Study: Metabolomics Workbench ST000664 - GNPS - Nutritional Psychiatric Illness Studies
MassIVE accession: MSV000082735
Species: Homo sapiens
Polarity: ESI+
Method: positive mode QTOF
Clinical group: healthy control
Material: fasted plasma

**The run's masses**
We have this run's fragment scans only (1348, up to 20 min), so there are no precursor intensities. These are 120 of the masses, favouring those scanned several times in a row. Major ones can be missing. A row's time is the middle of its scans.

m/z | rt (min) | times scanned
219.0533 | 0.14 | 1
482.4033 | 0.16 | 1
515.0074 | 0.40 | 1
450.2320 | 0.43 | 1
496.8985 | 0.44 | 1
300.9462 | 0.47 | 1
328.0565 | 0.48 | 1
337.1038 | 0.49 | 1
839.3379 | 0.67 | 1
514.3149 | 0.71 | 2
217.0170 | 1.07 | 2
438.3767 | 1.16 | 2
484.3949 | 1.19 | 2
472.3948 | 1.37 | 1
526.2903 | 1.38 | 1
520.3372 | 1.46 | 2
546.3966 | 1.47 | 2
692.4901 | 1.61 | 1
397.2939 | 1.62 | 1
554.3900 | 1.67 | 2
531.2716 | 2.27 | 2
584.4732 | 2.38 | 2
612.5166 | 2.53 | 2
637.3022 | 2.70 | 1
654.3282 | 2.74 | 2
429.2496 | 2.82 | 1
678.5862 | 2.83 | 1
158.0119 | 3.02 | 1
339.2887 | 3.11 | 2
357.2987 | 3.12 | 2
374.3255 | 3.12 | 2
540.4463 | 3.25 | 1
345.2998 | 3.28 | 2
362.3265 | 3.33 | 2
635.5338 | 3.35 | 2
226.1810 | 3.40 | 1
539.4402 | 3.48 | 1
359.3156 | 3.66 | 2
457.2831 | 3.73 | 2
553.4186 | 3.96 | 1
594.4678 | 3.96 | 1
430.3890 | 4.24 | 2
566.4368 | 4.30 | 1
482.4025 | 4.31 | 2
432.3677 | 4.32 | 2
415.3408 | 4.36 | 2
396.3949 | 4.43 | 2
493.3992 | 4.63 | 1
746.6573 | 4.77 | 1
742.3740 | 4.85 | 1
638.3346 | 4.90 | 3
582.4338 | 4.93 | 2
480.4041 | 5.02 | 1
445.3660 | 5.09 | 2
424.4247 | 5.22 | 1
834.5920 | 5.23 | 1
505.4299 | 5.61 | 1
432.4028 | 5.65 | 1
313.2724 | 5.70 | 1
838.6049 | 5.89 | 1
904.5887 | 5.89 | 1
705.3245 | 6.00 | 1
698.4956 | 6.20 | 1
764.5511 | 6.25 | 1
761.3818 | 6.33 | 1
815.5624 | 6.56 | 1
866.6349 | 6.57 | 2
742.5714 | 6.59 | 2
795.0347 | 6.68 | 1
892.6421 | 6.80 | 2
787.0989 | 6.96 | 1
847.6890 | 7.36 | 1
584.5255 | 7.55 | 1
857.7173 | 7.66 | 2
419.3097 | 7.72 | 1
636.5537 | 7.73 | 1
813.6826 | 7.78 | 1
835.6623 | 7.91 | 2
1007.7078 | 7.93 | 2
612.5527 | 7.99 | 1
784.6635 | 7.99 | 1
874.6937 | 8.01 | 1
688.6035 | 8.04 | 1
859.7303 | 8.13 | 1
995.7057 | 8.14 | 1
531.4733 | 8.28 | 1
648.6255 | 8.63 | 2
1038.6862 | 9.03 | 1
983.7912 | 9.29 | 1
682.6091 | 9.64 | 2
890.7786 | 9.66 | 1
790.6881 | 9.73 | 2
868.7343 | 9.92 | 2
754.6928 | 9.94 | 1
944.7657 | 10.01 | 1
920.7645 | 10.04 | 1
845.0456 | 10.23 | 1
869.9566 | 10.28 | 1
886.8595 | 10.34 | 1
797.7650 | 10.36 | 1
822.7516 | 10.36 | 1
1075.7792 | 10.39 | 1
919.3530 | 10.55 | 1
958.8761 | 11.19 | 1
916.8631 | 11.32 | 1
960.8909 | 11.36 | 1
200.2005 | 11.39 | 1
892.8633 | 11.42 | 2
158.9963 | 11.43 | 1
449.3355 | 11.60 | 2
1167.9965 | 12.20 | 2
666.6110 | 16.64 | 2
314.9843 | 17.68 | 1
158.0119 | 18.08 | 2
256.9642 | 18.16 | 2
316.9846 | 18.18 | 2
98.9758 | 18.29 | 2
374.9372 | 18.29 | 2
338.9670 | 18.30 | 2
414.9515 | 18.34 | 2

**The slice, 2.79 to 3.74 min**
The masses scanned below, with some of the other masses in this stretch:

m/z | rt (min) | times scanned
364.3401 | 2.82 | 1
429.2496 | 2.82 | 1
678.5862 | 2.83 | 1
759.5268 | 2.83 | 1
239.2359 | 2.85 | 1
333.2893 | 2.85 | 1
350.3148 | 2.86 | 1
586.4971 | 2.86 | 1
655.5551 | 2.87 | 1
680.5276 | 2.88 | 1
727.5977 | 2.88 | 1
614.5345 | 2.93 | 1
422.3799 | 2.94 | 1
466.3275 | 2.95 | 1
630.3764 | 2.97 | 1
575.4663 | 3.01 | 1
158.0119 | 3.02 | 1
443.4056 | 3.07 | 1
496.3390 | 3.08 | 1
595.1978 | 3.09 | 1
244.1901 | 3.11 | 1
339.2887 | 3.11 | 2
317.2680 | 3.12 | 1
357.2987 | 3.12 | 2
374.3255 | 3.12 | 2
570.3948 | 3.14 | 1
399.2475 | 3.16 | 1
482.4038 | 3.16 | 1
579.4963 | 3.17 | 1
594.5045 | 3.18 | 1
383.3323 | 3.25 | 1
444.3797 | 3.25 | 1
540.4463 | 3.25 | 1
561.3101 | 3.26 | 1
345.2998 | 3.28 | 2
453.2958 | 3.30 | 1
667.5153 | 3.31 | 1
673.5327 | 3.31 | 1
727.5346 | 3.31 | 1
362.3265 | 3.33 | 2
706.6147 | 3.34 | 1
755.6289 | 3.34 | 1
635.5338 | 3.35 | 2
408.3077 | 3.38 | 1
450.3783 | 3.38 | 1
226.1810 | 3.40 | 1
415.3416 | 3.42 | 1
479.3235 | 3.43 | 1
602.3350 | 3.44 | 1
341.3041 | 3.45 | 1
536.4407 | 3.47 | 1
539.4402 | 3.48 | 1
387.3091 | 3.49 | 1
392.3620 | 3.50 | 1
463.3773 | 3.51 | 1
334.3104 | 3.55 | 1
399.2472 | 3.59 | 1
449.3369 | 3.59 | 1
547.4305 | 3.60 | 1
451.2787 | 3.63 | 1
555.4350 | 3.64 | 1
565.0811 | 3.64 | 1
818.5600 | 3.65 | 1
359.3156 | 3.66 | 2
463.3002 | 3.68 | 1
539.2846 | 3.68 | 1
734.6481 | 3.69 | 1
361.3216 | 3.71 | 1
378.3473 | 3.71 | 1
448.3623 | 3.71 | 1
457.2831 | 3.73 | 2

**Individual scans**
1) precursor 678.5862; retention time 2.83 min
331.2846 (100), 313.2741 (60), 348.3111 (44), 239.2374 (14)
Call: Tentative composition C38H80NO8+. This ion alone may not settle the call. Confidence 0.68.
Peak assignments: 239.2374 C16H31O+; 313.2741 C19H37O3+; 331.2846 C19H39O4+; 348.3111 C19H42NO4+

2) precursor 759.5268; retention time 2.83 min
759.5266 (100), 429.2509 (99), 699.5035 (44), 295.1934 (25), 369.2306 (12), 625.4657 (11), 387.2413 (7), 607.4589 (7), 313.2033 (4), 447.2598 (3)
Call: A weak lead: PC 32:4;O, C40H72NO9P, [M+NH4]+. A better scan would help confirm this. Confidence 0.67.
Peak assignments: 699.5035 C38H72N2O7P+ (C2H4O2 lost); 759.5266 C40H76N2O9P+ precursor

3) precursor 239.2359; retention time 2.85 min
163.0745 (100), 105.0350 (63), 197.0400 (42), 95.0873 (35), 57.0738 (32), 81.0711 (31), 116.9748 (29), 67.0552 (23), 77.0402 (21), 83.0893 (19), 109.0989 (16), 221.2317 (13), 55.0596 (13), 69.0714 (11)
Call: Ion formula C16H31O+; adduct and structure open. A better scan would help confirm this. Much of the strong signal is not assigned to this ion.

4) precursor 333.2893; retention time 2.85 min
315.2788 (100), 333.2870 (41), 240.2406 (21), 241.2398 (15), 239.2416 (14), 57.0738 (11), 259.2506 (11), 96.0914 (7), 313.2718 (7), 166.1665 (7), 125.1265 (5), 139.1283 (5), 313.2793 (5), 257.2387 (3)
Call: Mass differences fit H2O to 315.2788. Formula candidates: C21H37N2O+, score 0.72. If right, neutral C21H36N2O, [M+H]+. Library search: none.

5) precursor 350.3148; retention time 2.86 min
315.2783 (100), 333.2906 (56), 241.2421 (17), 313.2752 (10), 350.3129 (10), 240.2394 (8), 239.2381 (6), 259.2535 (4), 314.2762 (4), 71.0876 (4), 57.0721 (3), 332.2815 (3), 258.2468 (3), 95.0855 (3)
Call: Mass differences fit NH3 to 333.2906, H2O + NH3 to 315.2783. Formula candidates: C21H40N3O+, score 0.91. If right, neutral C21H39N3O, [M+H]+. Assuming C21H40N3O+: fragment formulas: 333.2906 C21H37N2O+, 315.2783 C21H35N2+, 239.2381 C16H31O+. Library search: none.

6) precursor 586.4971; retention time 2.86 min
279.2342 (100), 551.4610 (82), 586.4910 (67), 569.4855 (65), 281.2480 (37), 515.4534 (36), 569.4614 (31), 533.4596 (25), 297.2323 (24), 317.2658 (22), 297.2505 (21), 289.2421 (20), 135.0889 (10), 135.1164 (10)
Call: Mass differences fit H2O + NH3 to 551.4610. Low-mass fragments fit 135.1164 C10H15+. No confident formula. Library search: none.

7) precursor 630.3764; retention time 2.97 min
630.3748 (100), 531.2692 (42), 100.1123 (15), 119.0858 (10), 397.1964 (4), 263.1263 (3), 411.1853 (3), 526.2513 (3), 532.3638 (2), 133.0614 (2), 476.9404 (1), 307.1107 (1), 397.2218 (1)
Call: Low-mass fragments fit 119.0858 C9H11+, 100.1123 C6H14N+. No confident formula. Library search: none.

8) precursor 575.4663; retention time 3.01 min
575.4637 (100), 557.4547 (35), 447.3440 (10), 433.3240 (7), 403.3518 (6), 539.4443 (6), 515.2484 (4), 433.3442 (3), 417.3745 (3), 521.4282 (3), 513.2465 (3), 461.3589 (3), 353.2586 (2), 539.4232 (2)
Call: Tentative composition C36H63O5+. Confidence 0.80.
Peak assignments: 417.3745 C28H49O2+ (C8H14O3 lost); 447.3440 C28H47O4+ (C8H16O lost); 539.4443 C36H59O3+ (2 H2O lost); 557.4547 C36H61O4+ (H2O lost); 575.4637 C36H63O5+ precursor

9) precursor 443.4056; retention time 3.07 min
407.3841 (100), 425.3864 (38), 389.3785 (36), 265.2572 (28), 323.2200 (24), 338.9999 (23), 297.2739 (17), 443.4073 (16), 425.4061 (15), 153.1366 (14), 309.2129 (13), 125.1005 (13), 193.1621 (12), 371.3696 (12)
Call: Ion formula C27H55O4+; adduct and structure open. A better scan would help confirm this.

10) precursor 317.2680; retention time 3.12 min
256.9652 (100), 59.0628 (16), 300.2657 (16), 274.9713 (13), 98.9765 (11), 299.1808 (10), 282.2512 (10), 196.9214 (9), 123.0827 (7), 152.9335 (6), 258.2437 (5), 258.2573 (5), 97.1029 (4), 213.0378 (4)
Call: Likely formula C18H36O4 ([M+H]+, ion C18H37O4+). Much of the strong signal is not assigned to this ion.

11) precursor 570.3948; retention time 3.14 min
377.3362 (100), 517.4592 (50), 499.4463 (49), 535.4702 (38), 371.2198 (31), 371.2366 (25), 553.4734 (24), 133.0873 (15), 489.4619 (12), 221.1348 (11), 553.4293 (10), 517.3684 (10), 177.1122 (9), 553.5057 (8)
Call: Tentative composition C31H56NO8+. A better scan would help confirm this.

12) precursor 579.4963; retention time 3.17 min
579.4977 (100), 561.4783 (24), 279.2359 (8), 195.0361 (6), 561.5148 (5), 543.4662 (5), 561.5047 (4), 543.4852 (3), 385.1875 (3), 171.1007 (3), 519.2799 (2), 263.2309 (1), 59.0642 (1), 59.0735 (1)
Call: Tentative composition C36H67O5+. A better scan would help confirm this.

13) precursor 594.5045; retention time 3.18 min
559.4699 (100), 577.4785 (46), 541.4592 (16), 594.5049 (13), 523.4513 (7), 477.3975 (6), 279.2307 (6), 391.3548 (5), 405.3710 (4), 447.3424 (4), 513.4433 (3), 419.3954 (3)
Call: Likely formula C36H64O5 ([M+NH4]+, ion C36H68NO5+). Confidence 0.86.
Peak assignments: 279.2307 C18H31O2+; 391.3548 C26H47O2+; 405.3710 C27H49O2+ (C9H19NO3 lost); 523.4513 C36H59O2+; 541.4592 C36H61O3+ (2 H2O + NH3 lost); 559.4699 C36H63O4+ (H2O + NH3 lost); 594.5049 C36H68NO5+ precursor

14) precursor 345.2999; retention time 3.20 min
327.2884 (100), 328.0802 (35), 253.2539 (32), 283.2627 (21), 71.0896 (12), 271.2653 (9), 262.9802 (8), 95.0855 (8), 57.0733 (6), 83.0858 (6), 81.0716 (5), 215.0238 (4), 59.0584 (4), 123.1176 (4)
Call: A weak lead: MG 17:0, C20H40O4, [M+H]+. Confidence 0.61.
Peak assignments: 83.0858 C6H11+; 95.0855 C7H11+; 253.2539 C17H33O+ (C3H8O3 lost); 271.2653 C17H35O2+ (C3H6O2 lost); 283.2627 C18H35O2+ (C2H6O2 lost); 327.2884 C20H39O3+ (H2O lost)

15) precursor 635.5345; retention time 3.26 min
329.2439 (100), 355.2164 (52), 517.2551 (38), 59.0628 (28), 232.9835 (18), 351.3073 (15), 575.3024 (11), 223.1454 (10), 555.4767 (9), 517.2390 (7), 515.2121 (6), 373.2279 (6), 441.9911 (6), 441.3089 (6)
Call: Tentative composition C38H71N2O5+. This ion alone may not settle the call.

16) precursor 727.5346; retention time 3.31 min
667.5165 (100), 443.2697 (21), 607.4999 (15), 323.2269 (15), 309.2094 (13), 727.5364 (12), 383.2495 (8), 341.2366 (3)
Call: Mass differences fit C2H4O2 to 667.5165. Formula candidates: C40H76N2O7P+, score 0.10. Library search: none.

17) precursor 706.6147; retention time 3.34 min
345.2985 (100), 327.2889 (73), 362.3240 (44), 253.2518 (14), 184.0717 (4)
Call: Comes out with scan 14, and together they fit one molecule, C20H40O4, as [M+H]+ there and [2M+NH4]+ here. A weak lead: MG 17:0, C20H40O4, [2M+NH4]+. This ion alone may not settle the call. Confidence 0.68.
Peak assignments: 253.2518 C17H33O+; 327.2889 C20H39O3+; 345.2985 C20H41O4+

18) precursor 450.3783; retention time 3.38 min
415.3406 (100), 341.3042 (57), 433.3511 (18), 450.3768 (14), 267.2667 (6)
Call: [M+NH4]+ of C24H48O6; a weak lead is 3-(2,3-Dihydroxypropoxy)-2-hydroxypropyl stearate, CCCCCCCCCCCCCCCCCC(=O)OCC(O)COCC(O)CO or something close to it. Confidence 0.65. Likely class: Glycerolipids.
Peak assignments: 341.3042 C21H41O3+; 415.3406 C24H47O5+ (H2O + NH3 lost); 433.3511 C24H49O6+ (NH3 lost); 450.3768 C24H52NO6+ precursor

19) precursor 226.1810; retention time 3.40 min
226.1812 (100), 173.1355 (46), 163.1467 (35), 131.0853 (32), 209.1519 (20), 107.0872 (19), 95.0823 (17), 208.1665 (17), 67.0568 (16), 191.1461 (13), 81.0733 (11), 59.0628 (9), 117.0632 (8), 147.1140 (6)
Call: Ion formula C13H24NO2+; adduct and structure open. A better scan would help confirm this.

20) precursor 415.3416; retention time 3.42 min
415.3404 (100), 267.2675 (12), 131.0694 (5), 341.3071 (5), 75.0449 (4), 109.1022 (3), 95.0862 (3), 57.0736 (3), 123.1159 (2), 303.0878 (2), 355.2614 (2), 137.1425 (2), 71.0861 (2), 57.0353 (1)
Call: Tentative composition C24H47O5+. Confidence 0.55.
Peak assignments: 71.0861 C5H11+; 75.0449 C3H7O2+; 95.0862 C7H11+; 109.1022 C8H13+; 123.1159 C9H15+; 131.0694 C6H11O3+; 267.2675 C18H35O+ (C6H12O4 lost); 341.3071 C21H41O3+ (C3H6O2 lost); 415.3404 C24H47O5+ precursor

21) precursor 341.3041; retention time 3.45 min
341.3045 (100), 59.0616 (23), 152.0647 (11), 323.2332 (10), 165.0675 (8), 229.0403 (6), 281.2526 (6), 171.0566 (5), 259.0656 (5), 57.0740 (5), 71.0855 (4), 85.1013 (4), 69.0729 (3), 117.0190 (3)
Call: Tentative composition C21H41O3+. This ion alone may not settle the call.

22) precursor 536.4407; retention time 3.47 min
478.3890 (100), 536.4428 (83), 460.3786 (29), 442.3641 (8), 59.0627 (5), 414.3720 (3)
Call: Formula candidates: C31H58N3O4+, score 0.35. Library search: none.

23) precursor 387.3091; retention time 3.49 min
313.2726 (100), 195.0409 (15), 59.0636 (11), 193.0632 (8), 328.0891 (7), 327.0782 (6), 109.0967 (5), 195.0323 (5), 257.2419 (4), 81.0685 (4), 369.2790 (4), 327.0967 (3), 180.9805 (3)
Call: Likely formula C22H42O5 ([M+H]+, ion C22H43O5+). Confidence 0.71. Likely class: Glycerolipids.
Peak assignments: 313.2726 C19H37O3+ (C3H6O2 lost)

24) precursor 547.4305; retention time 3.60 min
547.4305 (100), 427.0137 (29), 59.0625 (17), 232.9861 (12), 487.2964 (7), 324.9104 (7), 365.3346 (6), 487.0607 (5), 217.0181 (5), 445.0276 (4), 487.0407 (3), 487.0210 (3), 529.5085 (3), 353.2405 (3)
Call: Tentative composition C29H59N2O7+. This ion alone may not settle the call.

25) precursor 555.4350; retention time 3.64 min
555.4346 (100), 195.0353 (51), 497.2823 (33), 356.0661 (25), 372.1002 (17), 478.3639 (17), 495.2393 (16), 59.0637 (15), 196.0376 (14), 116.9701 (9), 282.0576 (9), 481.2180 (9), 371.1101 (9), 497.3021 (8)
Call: Tentative composition C31H59N2O6+. This ion alone may not settle the call.

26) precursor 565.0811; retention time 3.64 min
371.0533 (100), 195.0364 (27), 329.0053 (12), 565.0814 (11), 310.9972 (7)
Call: Formula candidates: C16H27N2O16P2+, score 0.19; C27H22N2O8PS+, score 0.13. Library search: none.

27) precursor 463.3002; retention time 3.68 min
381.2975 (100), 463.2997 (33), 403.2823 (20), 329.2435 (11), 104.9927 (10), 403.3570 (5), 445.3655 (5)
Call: Mass differences fit C2H4O2 to 403.2823. Formula candidates: C22H43N2O8+, score 0.15. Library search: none.

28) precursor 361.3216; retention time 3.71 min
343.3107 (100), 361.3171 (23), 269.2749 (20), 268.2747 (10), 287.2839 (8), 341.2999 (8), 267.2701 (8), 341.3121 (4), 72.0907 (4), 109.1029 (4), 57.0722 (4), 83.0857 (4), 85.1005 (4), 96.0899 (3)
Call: Tentative composition C21H43O4+. The selected precursor is its M+2 isotope peak.

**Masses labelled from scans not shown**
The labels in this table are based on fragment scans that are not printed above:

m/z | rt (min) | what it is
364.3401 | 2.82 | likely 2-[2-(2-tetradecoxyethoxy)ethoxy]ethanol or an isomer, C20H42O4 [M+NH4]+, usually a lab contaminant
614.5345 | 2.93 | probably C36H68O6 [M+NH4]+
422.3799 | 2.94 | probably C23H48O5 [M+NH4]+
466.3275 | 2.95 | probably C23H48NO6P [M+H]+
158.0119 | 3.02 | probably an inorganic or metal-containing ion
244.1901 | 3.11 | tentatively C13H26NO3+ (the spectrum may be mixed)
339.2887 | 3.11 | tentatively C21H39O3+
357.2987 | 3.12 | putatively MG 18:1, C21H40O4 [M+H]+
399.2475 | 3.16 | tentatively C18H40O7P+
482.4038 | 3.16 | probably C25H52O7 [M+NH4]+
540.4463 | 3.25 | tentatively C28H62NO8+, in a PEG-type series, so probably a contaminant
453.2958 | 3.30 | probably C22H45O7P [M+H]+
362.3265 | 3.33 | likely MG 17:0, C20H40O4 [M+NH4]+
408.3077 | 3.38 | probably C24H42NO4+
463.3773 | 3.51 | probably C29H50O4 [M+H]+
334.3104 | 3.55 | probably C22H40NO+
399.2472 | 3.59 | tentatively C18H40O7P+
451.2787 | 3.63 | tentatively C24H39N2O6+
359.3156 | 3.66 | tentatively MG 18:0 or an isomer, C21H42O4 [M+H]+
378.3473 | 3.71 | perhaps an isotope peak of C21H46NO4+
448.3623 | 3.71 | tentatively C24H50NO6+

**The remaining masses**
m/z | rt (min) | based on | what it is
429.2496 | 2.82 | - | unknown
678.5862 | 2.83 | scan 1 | tentatively C38H80NO8+
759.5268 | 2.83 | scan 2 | tentatively PC 32:4;O, C40H72NO9P [M+NH4]+
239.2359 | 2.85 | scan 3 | probably C16H31O+ (the spectrum may be mixed)
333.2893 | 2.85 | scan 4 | unknown
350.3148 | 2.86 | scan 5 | unknown
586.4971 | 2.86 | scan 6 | unknown
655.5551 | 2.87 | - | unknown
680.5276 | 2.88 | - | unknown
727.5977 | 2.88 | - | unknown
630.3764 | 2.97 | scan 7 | unknown
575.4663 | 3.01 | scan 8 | tentatively C36H63O5+
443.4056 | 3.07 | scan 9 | probably C27H55O4+
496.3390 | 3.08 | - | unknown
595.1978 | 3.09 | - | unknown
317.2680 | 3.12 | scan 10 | probably C18H36O4 [M+H]+ (the spectrum may be mixed)
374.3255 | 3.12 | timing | probably [M+NH4]+ of the molecule that gives 357.2987 (putatively MG 18:1)
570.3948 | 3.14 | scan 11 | tentatively C31H56NO8+
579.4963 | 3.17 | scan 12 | tentatively C36H67O5+
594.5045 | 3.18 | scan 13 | probably C36H64O5 [M+NH4]+
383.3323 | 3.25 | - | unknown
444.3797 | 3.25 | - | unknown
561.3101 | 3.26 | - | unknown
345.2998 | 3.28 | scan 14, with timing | probably [M+H]+ of the molecule that gives 362.3265 (likely MG 17:0)
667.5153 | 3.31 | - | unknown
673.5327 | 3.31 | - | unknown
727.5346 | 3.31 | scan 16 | unknown
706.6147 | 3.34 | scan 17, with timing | probably [2M+NH4]+ of the molecule that gives 362.3265 (likely MG 17:0)
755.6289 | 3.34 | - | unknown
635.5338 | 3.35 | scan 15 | tentatively C38H71N2O5+
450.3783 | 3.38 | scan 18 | tentatively 3-(2,3-Dihydroxypropoxy)-2-hydroxypropyl stearate or an isomer, C24H48O6 [M+NH4]+, usually a lab contaminant
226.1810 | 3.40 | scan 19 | probably C13H24NO2+
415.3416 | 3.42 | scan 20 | tentatively C24H47O5+
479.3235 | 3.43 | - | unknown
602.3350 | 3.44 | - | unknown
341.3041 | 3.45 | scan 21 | tentatively C21H41O3+
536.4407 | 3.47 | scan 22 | unknown
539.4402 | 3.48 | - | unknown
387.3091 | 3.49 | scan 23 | probably C22H42O5 [M+H]+
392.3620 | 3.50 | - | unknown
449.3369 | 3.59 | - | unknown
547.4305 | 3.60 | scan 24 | tentatively C29H59N2O7+
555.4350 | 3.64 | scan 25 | tentatively C31H59N2O6+
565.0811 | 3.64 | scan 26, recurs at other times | unknown (perhaps background, or a peak's tail)
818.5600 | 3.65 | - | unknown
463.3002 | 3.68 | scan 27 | unknown
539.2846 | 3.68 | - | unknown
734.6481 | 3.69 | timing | probably [2M+NH4]+ of the molecule that gives 359.3156 (tentatively MG 18:0 or an isomer)
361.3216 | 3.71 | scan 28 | perhaps an isotope peak of C21H43O4+
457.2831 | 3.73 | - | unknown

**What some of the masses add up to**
- At 3.12 min, 2 masses probably come from one molecule, putatively MG 18:1 (C21H40O4): 357.2987 [M+H]+ and 374.3255 [M+NH4]+.
- At 3.33 min, 3 masses probably come from one molecule, likely MG 17:0 (C20H40O4): 362.3265 [M+NH4]+, 345.2998 [M+H]+ and 706.6147 [2M+NH4]+.
- At 3.66 min, 2 masses probably come from one molecule, tentatively MG 18:0 or an isomer (C21H42O4): 359.3156 [M+H]+ and 734.6481 [2M+NH4]+.